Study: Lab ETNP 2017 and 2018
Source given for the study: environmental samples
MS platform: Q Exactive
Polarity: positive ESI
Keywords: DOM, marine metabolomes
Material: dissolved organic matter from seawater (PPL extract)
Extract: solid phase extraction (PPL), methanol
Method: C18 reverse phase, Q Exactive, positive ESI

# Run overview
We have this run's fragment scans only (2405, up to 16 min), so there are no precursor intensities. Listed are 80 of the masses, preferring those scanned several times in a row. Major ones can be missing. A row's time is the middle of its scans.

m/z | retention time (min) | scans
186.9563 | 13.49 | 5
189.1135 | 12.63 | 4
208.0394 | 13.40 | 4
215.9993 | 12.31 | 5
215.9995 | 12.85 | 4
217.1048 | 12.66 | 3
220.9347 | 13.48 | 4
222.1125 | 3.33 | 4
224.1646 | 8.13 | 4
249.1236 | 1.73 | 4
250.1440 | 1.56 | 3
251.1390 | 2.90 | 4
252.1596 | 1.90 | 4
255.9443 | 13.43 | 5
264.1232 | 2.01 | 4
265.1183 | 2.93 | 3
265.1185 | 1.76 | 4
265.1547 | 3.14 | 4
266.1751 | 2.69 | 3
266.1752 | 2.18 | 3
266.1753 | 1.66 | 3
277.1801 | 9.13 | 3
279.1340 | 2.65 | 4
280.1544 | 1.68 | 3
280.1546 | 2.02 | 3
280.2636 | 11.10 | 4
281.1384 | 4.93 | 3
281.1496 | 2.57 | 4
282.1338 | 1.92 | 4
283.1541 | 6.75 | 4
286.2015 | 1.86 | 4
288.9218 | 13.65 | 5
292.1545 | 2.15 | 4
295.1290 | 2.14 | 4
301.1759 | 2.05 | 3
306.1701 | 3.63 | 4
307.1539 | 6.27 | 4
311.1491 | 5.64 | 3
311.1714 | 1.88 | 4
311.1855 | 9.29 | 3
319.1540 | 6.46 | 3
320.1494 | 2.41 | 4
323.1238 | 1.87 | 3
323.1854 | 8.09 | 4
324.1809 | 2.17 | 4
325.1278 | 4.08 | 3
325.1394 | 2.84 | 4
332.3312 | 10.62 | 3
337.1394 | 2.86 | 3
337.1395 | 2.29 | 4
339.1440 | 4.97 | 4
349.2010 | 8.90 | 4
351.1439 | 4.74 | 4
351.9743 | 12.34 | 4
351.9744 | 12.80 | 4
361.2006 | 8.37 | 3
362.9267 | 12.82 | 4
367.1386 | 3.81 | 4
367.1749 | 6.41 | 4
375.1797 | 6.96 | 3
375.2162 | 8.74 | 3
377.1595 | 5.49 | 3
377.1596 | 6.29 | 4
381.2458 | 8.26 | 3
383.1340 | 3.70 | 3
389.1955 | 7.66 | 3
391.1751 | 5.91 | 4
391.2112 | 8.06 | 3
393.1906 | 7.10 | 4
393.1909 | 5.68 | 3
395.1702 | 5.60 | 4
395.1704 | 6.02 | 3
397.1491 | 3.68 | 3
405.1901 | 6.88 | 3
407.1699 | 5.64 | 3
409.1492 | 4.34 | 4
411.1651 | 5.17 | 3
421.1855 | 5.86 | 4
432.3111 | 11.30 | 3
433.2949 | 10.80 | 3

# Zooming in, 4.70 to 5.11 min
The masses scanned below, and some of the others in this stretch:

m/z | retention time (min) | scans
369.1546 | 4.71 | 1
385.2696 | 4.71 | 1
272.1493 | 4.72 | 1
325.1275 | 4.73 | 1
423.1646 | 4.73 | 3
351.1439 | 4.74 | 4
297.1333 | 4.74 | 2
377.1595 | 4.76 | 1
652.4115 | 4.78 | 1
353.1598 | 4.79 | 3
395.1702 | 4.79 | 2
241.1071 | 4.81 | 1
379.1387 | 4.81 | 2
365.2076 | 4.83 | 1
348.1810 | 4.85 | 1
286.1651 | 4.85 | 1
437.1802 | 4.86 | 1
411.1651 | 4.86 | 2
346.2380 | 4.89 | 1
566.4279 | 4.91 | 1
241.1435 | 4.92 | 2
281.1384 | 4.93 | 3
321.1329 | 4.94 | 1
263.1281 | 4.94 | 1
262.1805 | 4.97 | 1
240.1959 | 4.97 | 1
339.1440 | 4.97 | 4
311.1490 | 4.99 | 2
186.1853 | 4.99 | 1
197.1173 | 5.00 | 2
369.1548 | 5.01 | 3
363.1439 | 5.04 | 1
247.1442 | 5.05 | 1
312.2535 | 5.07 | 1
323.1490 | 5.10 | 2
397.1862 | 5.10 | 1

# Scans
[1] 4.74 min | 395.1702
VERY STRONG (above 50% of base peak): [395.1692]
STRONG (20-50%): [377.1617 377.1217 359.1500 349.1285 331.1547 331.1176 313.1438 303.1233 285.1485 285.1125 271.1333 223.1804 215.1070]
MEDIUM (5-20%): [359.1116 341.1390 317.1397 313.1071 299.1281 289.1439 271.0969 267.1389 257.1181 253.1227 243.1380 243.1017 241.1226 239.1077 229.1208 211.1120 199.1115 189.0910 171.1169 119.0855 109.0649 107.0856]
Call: C20H27O8+; most likely C20H26O8 as [M+H]+. No structure assigned.
Assigned peaks:
107.0856 = C8H11+
109.0649 = C7H9O+
119.0855 = C9H11+
171.1169 = C13H15+
189.0910 = C12H13O2+
199.1115 = C14H15O+ loss of C6H12O7
211.1120 = C15H15O+ loss of C5H12O7
215.1070 = C14H15O2+ loss of C6H12O6
241.1226 = C16H17O2+ loss of C4H10O6
243.1017 = C15H15O3+ loss of C5H12O5
243.1380 = C16H19O2+ loss of C4H8O6
253.1227 = C17H17O2+
257.1181 = C16H17O3+ loss of C4H10O5
267.1389 = C18H19O2+
271.1333 = C17H19O3+ loss of C3H8O5
285.1125 = C17H17O4+
285.1485 = C18H21O3+ loss of C2H6O5
289.1439 = C17H21O4+ loss of C3H6O4
299.1281 = C18H19O4+
303.1233 = C17H19O5+ loss of C3H8O3
313.1071 = C18H17O5+
313.1438 = C19H21O4+
331.1176 = C18H19O6+
331.1547 = C19H23O5+ loss of CH2O2 + H2O
341.1390 = C20H21O5+ loss of 3 H2O
349.1285 = C18H21O7+ loss of C2H6O
359.1500 = C20H23O6+ loss of 2 H2O
395.1692 = C20H27O8+ (precursor)

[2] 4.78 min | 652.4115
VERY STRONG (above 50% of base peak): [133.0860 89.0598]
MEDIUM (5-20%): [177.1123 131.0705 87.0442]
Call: Tentative: HO-PEG14-OH (C28H58O15, [M+NH4]+), OCCOCCOCCOCCOCCOCCOCCOCCOCCOCCOCCOCCOCCOCCO, or a close isomer.
Assigned peaks:
87.0442 = C4H7O2+
89.0598 = C4H9O2+
131.0705 = C6H11O3+
177.1123 = C8H17O4+

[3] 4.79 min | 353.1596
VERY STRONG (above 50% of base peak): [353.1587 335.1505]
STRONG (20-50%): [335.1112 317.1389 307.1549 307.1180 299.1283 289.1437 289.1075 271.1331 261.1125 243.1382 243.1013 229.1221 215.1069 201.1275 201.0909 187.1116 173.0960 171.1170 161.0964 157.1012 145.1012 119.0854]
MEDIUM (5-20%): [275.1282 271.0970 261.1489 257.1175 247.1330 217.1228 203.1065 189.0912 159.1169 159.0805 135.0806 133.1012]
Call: C18H25O7+; most likely C18H24O7 as [M+H]+. No structure assigned.
Assigned peaks:
119.0854 = C9H11+
135.0806 = C9H11O+
157.1012 = C12H13+ loss of C6H12O7
159.0805 = C11H11O+ loss of C7H14O6
159.1169 = C12H15+ loss of C6H10O7
161.0964 = C11H13O+ loss of C7H12O6
171.1170 = C13H15+ loss of C5H10O7
173.0960 = C12H13O+ loss of C6H12O6
187.1116 = C13H15O+ loss of C5H10O6
189.0912 = C12H13O2+ loss of C6H12O5
201.0909 = C13H13O2+ loss of C5H12O5
201.1275 = C14H17O+ loss of C4H8O6
203.1065 = C13H15O2+ loss of C5H10O5
215.1069 = C14H15O2+ loss of C4H10O5
217.1228 = C14H17O2+ loss of C4H8O5
229.1221 = C15H17O2+ loss of C3H8O5
243.1013 = C15H15O3+
243.1382 = C16H19O2+ loss of C2H6O5
247.1330 = C15H19O3+ loss of C3H6O4
257.1175 = C16H17O3+
261.1125 = C15H17O4+ loss of C3H8O3
261.1489 = C16H21O3+ loss of C2H4O4
271.0970 = C16H15O4+
271.1331 = C17H19O3+
275.1282 = C16H19O4+ loss of C2H6O3
289.1075 = C16H17O5+
289.1437 = C17H21O4+ loss of CH2O2 + H2O
299.1283 = C18H19O4+ loss of 3 H2O
307.1180 = C16H19O6+ loss of C2H6O
307.1549 = C17H23O5+ loss of CH2O2
317.1389 = C18H21O5+ loss of 2 H2O
353.1587 = C18H25O7+ (precursor)
Possible structures for C18H24O7 [M+H]+ (probability):
CC(O)C1OC(=O)CC2C1CC1OC(=O)C3(C)C(O)C4OC4C2(C)C13 (in silico) (0.11)
C=C(C)C1C2OC(=O)C1C1(O)C3OC3C3(CCC(C)(O)O3)C1(C)C2O (0.05)
CC1C(=O)OC2CC34C5CC(C(C)(C)C)C3C(O)OC4(C(=O)O5)C21O (0.05)
CC1C2OC3=C(C(=O)OC3(C)O)C(=O)C1(C)C1CCCCC1(O)C2O (0.03)
CC(O)C1OC(=O)CC2C3(C)C(O)CCC4(C)C(=O)OC(C43)C3OC132 (in silico) (0.03)
none of these (0.73)

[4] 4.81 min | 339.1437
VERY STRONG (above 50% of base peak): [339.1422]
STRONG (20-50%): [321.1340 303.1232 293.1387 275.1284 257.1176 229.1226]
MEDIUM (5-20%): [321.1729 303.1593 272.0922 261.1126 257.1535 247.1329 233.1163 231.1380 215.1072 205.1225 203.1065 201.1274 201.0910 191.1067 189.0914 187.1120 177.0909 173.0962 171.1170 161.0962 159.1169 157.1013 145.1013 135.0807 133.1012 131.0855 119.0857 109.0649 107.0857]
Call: C17H23O7+; most likely C17H22O7 as [M+H]+. No structure assigned.
Assigned peaks:
107.0857 = C8H11+
109.0649 = C7H9O+
119.0857 = C9H11+
131.0855 = C10H11+
135.0807 = C9H11O+
157.1013 = C12H13+ loss of C5H10O7
159.1169 = C12H15+ loss of C5H8O7
161.0962 = C11H13O+ loss of C6H10O6
171.1170 = C13H15+ loss of C4H8O7
173.0962 = C12H13O+ loss of C5H10O6
177.0909 = C11H13O2+ loss of C6H10O5
187.1120 = C13H15O+ loss of C4H8O6
189.0914 = C12H13O2+ loss of C5H10O5
191.1067 = C12H15O2+ loss of C5H8O5
201.0910 = C13H13O2+ loss of C4H10O5
201.1274 = C14H17O+ loss of C3H6O6
203.1065 = C13H15O2+ loss of C4H8O5
205.1225 = C13H17O2+ loss of C4H6O5
215.1072 = C14H15O2+ loss of C3H8O5
229.1226 = C15H17O2+ loss of C2H6O5
231.1380 = C15H19O2+ loss of C2H4O5
247.1329 = C15H19O3+ loss of C2H4O4
257.1176 = C16H17O3+
261.1126 = C15H17O4+ loss of C2H6O3
275.1284 = C16H19O4+ loss of CH2O2 + H2O
293.1387 = C16H21O5+ loss of CH2O2
303.1232 = C17H19O5+ loss of 2 H2O
321.1340 = C17H21O6+ loss of H2O
339.1422 = C17H23O7+ (precursor)

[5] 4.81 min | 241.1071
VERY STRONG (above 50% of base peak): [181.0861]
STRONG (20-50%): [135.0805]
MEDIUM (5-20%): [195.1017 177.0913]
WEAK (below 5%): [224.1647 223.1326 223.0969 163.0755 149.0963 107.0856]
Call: C12H17O5+; most likely C12H16O5 as [M+H]+. No structure assigned.
Assigned peaks:
107.0856 = C8H11+ loss of C4H6O5
135.0805 = C9H11O+ loss of C3H6O4
149.0963 = C10H13O+ loss of C2H4O4
163.0755 = C10H11O2+ loss of C2H6O3
177.0913 = C11H13O2+ loss of CH2O2 + H2O
181.0861 = C10H13O3+ loss of C2H4O2
195.1017 = C11H15O3+ loss of CH2O2
223.0969 = C12H15O4+ loss of H2O

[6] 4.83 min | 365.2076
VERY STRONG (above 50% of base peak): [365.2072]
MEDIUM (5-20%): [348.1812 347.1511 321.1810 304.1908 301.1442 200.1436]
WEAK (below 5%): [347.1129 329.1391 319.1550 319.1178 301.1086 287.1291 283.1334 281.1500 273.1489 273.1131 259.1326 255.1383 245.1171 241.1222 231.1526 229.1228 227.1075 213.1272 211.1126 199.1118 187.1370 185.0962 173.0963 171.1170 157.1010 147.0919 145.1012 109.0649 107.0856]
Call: The ion is C19H29N2O5+. This scan alone may not settle the call.
Assigned peaks:
107.0856 = C8H11+
109.0649 = C7H9O+
147.0919 = C9H11N2+
157.1010 = C12H13+
171.1170 = C13H15+ loss of C6H14N2O5
173.0963 = C12H13O+ loss of C7H16N2O4
185.0962 = C13H13O+ loss of C6H16N2O4
199.1118 = C14H15O+ loss of C5H14N2O4
200.1436 = C14H18N+ loss of C5H11NO5
213.1272 = C15H17O+ loss of C4H12N2O4
229.1228 = C15H17O2+ loss of C4H12N2O3
241.1222 = C16H17O2+
245.1171 = C15H17O3+ loss of C4H12N2O2
255.1383 = C17H19O2+
259.1326 = C16H19O3+ loss of C3H10N2O2
273.1131 = C16H17O4+
273.1489 = C17H21O3+ loss of C2H8N2O2
281.1500 = C14H21N2O4+ loss of C5H8O
283.1334 = C18H19O3+
301.1442 = C18H21O4+
304.1908 = C18H26NO3+ loss of CH3NO2
319.1550 = C18H23O5+ loss of CH6N2
321.1810 = C17H25N2O4+ loss of C2H4O
348.1812 = C19H26NO5+ loss of NH3
365.2072 = C19H29N2O5+ (precursor)

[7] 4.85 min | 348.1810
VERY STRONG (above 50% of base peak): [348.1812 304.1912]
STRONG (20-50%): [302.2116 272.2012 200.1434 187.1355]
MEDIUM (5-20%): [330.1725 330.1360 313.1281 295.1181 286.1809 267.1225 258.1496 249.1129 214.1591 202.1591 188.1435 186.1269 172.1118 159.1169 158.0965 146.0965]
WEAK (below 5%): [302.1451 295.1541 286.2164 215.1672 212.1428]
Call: Tentative composition C19H26NO5+.
Assigned peaks:
146.0965 = C10H12N+
158.0965 = C11H12N+ loss of C8H14O5
159.1169 = C12H15+ loss of C7H11NO5
172.1118 = C12H14N+ loss of C7H12O5
186.1269 = C13H16N+ loss of C6H10O5
187.1355 = C13H17N+•
188.1435 = C13H18N+ loss of C6H8O5
200.1434 = C14H18N+ loss of C5H8O5
202.1591 = C14H20N+ loss of C5H6O5
212.1428 = C15H18N+ loss of C4H8O5
214.1591 = C15H20N+ loss of C4H6O5
249.1129 = C14H17O4+ loss of C5H9NO
258.1496 = C16H20NO2+ loss of C3H6O3
267.1225 = C14H19O5+ loss of C5H7N
286.1809 = C18H24NO2+ loss of CH2O3
295.1541 = C16H23O5+ loss of C3H3N
304.1912 = C18H26NO3+ loss of CO2
348.1812 = C19H26NO5+ (precursor)

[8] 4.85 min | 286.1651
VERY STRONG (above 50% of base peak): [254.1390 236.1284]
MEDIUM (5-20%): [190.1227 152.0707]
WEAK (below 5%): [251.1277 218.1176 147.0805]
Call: The ion is C14H24NO5+.
Assigned peaks:
147.0805 = C10H11O+
152.0707 = C8H10NO2+ loss of C6H14O3
190.1227 = C12H16NO+
218.1176 = C13H16NO2+
236.1284 = C13H18NO3+
251.1277 = C14H19O4+ loss of H2O + NH3
254.1390 = C13H20NO4+ loss of CH4O

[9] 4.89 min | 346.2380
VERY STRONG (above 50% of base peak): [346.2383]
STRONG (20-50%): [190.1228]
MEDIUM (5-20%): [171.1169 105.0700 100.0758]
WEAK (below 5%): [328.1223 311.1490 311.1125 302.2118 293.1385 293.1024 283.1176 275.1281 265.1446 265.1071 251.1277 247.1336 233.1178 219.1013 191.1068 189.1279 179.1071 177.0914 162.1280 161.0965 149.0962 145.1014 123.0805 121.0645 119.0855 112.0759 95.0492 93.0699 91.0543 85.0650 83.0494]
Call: The ion is C21H32NO3+.
Assigned peaks:
83.0494 = C5H7O+
85.0650 = C5H9O+
91.0543 = C7H7+
93.0699 = C7H9+
95.0492 = C6H7O+
100.0758 = C5H10NO+
105.0700 = C8H9+
112.0759 = C6H10NO+
119.0855 = C9H11+
121.0645 = C8H9O+
123.0805 = C8H11O+
149.0962 = C10H13O+ loss of C11H19NO2
161.0965 = C11H13O+ loss of C10H19NO2
162.1280 = C11H16N+ loss of C10H16O3
171.1169 = C13H15+ loss of C8H17NO3
177.0914 = C11H13O2+ loss of C10H19NO
179.1071 = C11H15O2+ loss of C10H17NO
189.1279 = C13H17O+ loss of C8H15NO2
190.1228 = C12H16NO+ loss of C9H16O2
191.1068 = C12H15O2+ loss of C9H17NO
219.1013 = C13H15O3+ loss of C8H17N
233.1178 = C14H17O3+ loss of C7H15N
247.1336 = C15H19O3+ loss of C6H13N
302.2118 = C19H28NO2+ loss of C2H4O
346.2383 = C21H32NO3+ (precursor)

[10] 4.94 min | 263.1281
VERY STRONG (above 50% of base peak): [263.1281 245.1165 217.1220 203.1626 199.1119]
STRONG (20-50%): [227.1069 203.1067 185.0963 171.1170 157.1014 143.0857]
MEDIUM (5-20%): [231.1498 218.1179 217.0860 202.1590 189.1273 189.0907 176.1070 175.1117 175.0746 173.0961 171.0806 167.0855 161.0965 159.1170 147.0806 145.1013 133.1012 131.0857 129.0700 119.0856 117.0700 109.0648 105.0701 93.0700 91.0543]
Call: The ion is C15H19O4+. Class: Prenol lipids.
Assigned peaks:
91.0543 = C7H7+ loss of C8H12O4
93.0700 = C7H9+ loss of C8H10O4
105.0701 = C8H9+ loss of C7H10O4
109.0648 = C7H9O+ loss of C8H10O3
117.0700 = C9H9+ loss of C6H10O4
119.0856 = C9H11+ loss of C6H8O4
129.0700 = C10H9+ loss of C5H10O4
131.0857 = C10H11+ loss of C5H8O4
143.0857 = C11H11+ loss of C4H8O4
147.0806 = C10H11O+ loss of C5H8O3
157.1014 = C12H13+ loss of C3H6O4
159.1170 = C12H15+ loss of C3H4O4
161.0965 = C11H13O+ loss of C4H6O3
167.0855 = C13H11+
171.0806 = C12H11O+ loss of C3H8O3
171.1170 = C13H15+ loss of C2H4O4
173.0961 = C12H13O+ loss of C3H6O3
175.0746 = C11H11O2+ loss of C4H8O2
175.1117 = C12H15O+ loss of C3H4O3
185.0963 = C13H13O+ loss of C2H6O3
189.0907 = C12H13O2+ loss of C3H6O2
189.1273 = C13H17O+ loss of C2H2O3
199.1119 = C14H15O+ loss of CH2O2 + H2O
203.1067 = C13H15O2+ loss of C2H4O2
217.0860 = C13H13O3+ loss of C2H6O
217.1220 = C14H17O2+ loss of CH2O2
227.1069 = C15H15O2+ loss of 2 H2O
245.1165 = C15H17O3+ loss of H2O
263.1281 = C15H19O4+ (precursor)

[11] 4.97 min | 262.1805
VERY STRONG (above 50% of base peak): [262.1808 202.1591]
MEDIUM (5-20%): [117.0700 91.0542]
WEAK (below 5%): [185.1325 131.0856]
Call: The ion is C16H24NO2+.
Assigned peaks:
91.0542 = C7H7+ loss of C9H17NO2
117.0700 = C9H9+ loss of C7H15NO2
131.0856 = C10H11+ loss of C6H13NO2
185.1325 = C14H17+ loss of C2H7NO2
202.1591 = C14H20N+ loss of C2H4O2
262.1808 = C16H24NO2+ (precursor)

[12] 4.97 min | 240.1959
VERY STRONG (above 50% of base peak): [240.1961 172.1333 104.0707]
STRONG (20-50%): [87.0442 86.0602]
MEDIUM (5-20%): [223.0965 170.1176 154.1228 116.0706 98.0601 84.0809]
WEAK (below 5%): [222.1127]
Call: C14H26NO2+; most likely C14H25NO2 as [M+H]+. No structure assigned.
Assigned peaks:
84.0809 = C5H10N+ loss of C9H16O2
86.0602 = C4H8NO+ loss of C10H18O
87.0442 = C4H7O2+ loss of C10H19N
98.0601 = C5H8NO+ loss of C9H18O
104.0707 = C4H10NO2+ loss of C10H16
116.0706 = C5H10NO2+ loss of C9H16
154.1228 = C9H16NO+ loss of C5H10O
170.1176 = C9H16NO2+ loss of C5H10
172.1333 = C9H18NO2+ loss of C5H8
240.1961 = C14H26NO2+ (precursor)
Possible structures for C14H25NO2 [M+H]+ (probability):
CC(C)=CCN(CC=C(C)C)CCCC(=O)O (in silico) (0.11)
none of these (0.89)

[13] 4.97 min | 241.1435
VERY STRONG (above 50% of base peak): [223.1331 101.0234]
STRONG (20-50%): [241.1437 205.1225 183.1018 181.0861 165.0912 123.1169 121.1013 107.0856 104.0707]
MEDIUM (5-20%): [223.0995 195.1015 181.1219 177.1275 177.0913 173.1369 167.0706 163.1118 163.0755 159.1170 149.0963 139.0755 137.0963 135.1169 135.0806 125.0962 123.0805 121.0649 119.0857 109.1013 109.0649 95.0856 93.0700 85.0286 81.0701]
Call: C13H21O4+; most likely C13H20O4 as [M+H]+. No structure assigned.
Assigned peaks:
81.0701 = C6H9+ loss of C7H12O4
85.0286 = C4H5O2+ loss of C9H16O2
93.0700 = C7H9+ loss of C6H12O4
95.0856 = C7H11+ loss of C6H10O4
101.0234 = C4H5O3+ loss of C9H16O
107.0856 = C8H11+ loss of C5H10O4
109.0649 = C7H9O+ loss of C6H12O3
109.1013 = C8H13+ loss of C5H8O4
119.0857 = C9H11+ loss of C4H10O4
121.0649 = C8H9O+ loss of C5H12O3
123.0805 = C8H11O+ loss of C5H10O3
123.1169 = C9H15+ loss of C4H6O4
125.0962 = C8H13O+ loss of C5H8O3
135.0806 = C9H11O+ loss of C4H10O3
135.1169 = C10H15+ loss of C3H6O4
137.0963 = C9H13O+ loss of C4H8O3
139.0755 = C8H11O2+ loss of C5H10O2
149.0963 = C10H13O+ loss of C3H8O3
159.1170 = C12H15+
163.0755 = C10H11O2+
163.1118 = C11H15O+ loss of C2H6O3
165.0912 = C10H13O2+ loss of C3H8O2
167.0706 = C9H11O3+ loss of C4H10O
177.0913 = C11H13O2+
177.1275 = C12H17O+ loss of CH2O2 + H2O
181.0861 = C10H13O3+ loss of C3H8O
181.1219 = C11H17O2+ loss of C2H4O2
183.1018 = C10H15O3+ loss of C3H6O
195.1015 = C11H15O3+ loss of C2H6O
205.1225 = C13H17O2+ loss of 2 H2O
223.1331 = C13H19O3+ loss of H2O
241.1437 = C13H21O4+ (precursor)

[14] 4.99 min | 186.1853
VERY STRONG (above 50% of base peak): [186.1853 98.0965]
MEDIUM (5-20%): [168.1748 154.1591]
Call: C11H24NO+; most likely C11H23NO as [M+H]+. No structure assigned.
Assigned peaks:
98.0965 = C6H12N+ loss of C5H12O
154.1591 = C10H20N+ loss of CH4O
168.1748 = C11H22N+ loss of H2O
186.1853 = C11H24NO+ (precursor)
Possible structures for C11H23NO [M+H]+ (probability):
1-hexyl-1-oxidopiperidin-1-ium, CCCCCC[N+]1([O-])CCCCC1 (0.29)
none of these (0.71)

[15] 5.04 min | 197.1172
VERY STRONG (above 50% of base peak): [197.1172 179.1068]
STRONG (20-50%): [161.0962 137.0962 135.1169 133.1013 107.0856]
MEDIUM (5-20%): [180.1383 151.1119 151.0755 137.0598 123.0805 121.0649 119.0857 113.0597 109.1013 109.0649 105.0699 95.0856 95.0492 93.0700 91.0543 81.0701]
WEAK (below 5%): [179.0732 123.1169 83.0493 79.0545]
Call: Putatively Loliolide (C11H16O3, [M+H]+): CC1(C)CC(O)CC2(C)OC(=O)C=C12. Compound class: Organoheterocyclic compounds > Benzofurans.
Assigned peaks:
79.0545 = C6H7+ loss of C5H10O3
81.0701 = C6H9+ loss of C5H8O3
83.0493 = C5H7O+ loss of C6H10O2
91.0543 = C7H7+ loss of C4H10O3
93.0700 = C7H9+ loss of C4H8O3
95.0492 = C6H7O+ loss of C5H10O2
95.0856 = C7H11+ loss of C4H6O3
105.0699 = C8H9+ loss of C3H8O3
107.0856 = C8H11+ loss of C3H6O3
109.0649 = C7H9O+ loss of C4H8O2
109.1013 = C8H13+ loss of C3H4O3
113.0597 = C6H9O2+ loss of C5H8O
119.0857 = C9H11+ loss of C2H6O3
121.0649 = C8H9O+ loss of C3H8O2
123.0805 = C8H11O+ loss of C3H6O2
123.1169 = C9H15+ loss of C2H2O3
135.1169 = C10H15+ loss of CH2O3
137.0598 = C8H9O2+ loss of C3H8O
137.0962 = C9H13O+ loss of C2H4O2
151.0755 = C9H11O2+ loss of C2H6O
151.1119 = C10H15O+ loss of CH2O2
161.0962 = C11H13O+ loss of 2 H2O
179.1068 = C11H15O2+ loss of H2O
197.1172 = C11H17O3+ (precursor)

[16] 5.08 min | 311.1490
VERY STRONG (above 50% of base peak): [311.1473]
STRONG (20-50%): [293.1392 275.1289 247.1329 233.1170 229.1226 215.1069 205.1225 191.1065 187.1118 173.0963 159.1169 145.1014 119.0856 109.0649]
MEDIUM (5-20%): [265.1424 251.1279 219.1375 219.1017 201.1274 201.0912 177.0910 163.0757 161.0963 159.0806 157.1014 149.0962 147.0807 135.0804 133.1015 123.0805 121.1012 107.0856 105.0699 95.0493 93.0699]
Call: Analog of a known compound (COC(=O)C1=CC(O)C23OOC1CC2(C)CCC3C(C)C); mass difference +13.9793, +O -H2. So [M+H]+ of C16H22O6. Treat the relationship as a lead only.
Assigned peaks:
93.0699 = C7H9+
95.0493 = C6H7O+
105.0699 = C8H9+
107.0856 = C8H11+
109.0649 = C7H9O+
119.0856 = C9H11+ loss of C7H12O6
123.0805 = C8H11O+ loss of C8H12O5
135.0804 = C9H11O+ loss of C7H12O5
147.0807 = C10H11O+ loss of C6H12O5
149.0962 = C10H13O+ loss of C6H10O5
159.0806 = C11H11O+ loss of C5H12O5
159.1169 = C12H15+ loss of C4H8O6
161.0963 = C11H13O+ loss of C5H10O5
163.0757 = C10H11O2+ loss of C6H12O4
173.0963 = C12H13O+ loss of C4H10O5
187.1118 = C13H15O+ loss of C3H8O5
191.1065 = C12H15O2+ loss of C4H8O4
201.0912 = C13H13O2+
201.1274 = C14H17O+ loss of C2H6O5
205.1225 = C13H17O2+ loss of C3H6O4
215.1069 = C14H15O2+
219.1017 = C13H15O3+ loss of C3H8O3
219.1375 = C14H19O2+ loss of C2H4O4
229.1226 = C15H17O2+
233.1170 = C14H17O3+ loss of C2H6O3
247.1329 = C15H19O3+ loss of CH2O2 + H2O
293.1392 = C16H21O5+ loss of H2O
311.1473 = C16H23O6+ (precursor)

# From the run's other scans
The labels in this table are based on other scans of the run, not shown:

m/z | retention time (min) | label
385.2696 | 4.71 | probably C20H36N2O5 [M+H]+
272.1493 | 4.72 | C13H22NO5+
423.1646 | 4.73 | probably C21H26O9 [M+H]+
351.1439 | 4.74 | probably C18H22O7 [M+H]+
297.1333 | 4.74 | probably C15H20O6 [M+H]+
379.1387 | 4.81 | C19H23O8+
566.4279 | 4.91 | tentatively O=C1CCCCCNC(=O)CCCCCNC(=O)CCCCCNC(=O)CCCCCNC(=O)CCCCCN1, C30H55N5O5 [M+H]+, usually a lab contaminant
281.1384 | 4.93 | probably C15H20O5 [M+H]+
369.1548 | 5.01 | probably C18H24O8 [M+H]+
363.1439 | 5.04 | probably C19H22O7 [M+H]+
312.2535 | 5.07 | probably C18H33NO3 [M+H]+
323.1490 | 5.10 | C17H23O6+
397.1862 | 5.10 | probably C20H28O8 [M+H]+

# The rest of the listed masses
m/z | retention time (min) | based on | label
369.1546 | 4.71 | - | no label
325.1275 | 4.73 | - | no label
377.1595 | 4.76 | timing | probably [M+H-H2O]+ of the molecule that gives 395.1702 (C20H26O8)
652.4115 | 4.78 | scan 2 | tentatively HO-PEG14-OH or an isomer, C28H58O15 [M+NH4]+, usually a lab contaminant
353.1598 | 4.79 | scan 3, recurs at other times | probably C18H24O7 [M+H]+ (perhaps background, or a peak's tail)
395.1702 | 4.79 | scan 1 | probably C20H26O8 [M+H]+
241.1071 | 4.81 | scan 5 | probably C12H16O5 [M+H]+
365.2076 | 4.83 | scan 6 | probably C19H29N2O5+
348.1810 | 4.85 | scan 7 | tentatively C19H26NO5+
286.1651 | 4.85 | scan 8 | C14H24NO5+
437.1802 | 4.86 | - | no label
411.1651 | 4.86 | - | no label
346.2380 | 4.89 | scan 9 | C21H32NO3+
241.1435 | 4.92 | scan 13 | probably C13H20O4 [M+H]+
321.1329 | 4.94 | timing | probably [M+H-H2O]+ of the molecule that gives 339.1440 (C17H22O7)
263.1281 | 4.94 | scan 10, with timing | probably [M+H-H2O]+ of the molecule that gives 281.1384 (C15H20O5)
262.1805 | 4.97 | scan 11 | C16H24NO2+
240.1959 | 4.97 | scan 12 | probably C14H25NO2 [M+H]+
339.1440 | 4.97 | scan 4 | probably C17H22O7 [M+H]+
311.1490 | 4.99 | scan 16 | probably C16H22O6 [M+H]+
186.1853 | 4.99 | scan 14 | probably C11H23NO [M+H]+
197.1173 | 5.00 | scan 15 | putatively Loliolide, C11H16O3 [M+H]+
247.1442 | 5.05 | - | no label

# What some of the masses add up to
- At 4.79 min, 2 masses probably come from one molecule, C20H26O8: 395.1702 [M+H]+ and 377.1595 [M+H-H2O]+.
- At 4.93 min, 2 masses probably come from one molecule, C15H20O5: 281.1384 [M+H]+ and 263.1281 [M+H-H2O]+.
- At 4.97 min, 2 masses probably come from one molecule, C17H22O7: 339.1440 [M+H]+ and 321.1329 [M+H-H2O]+.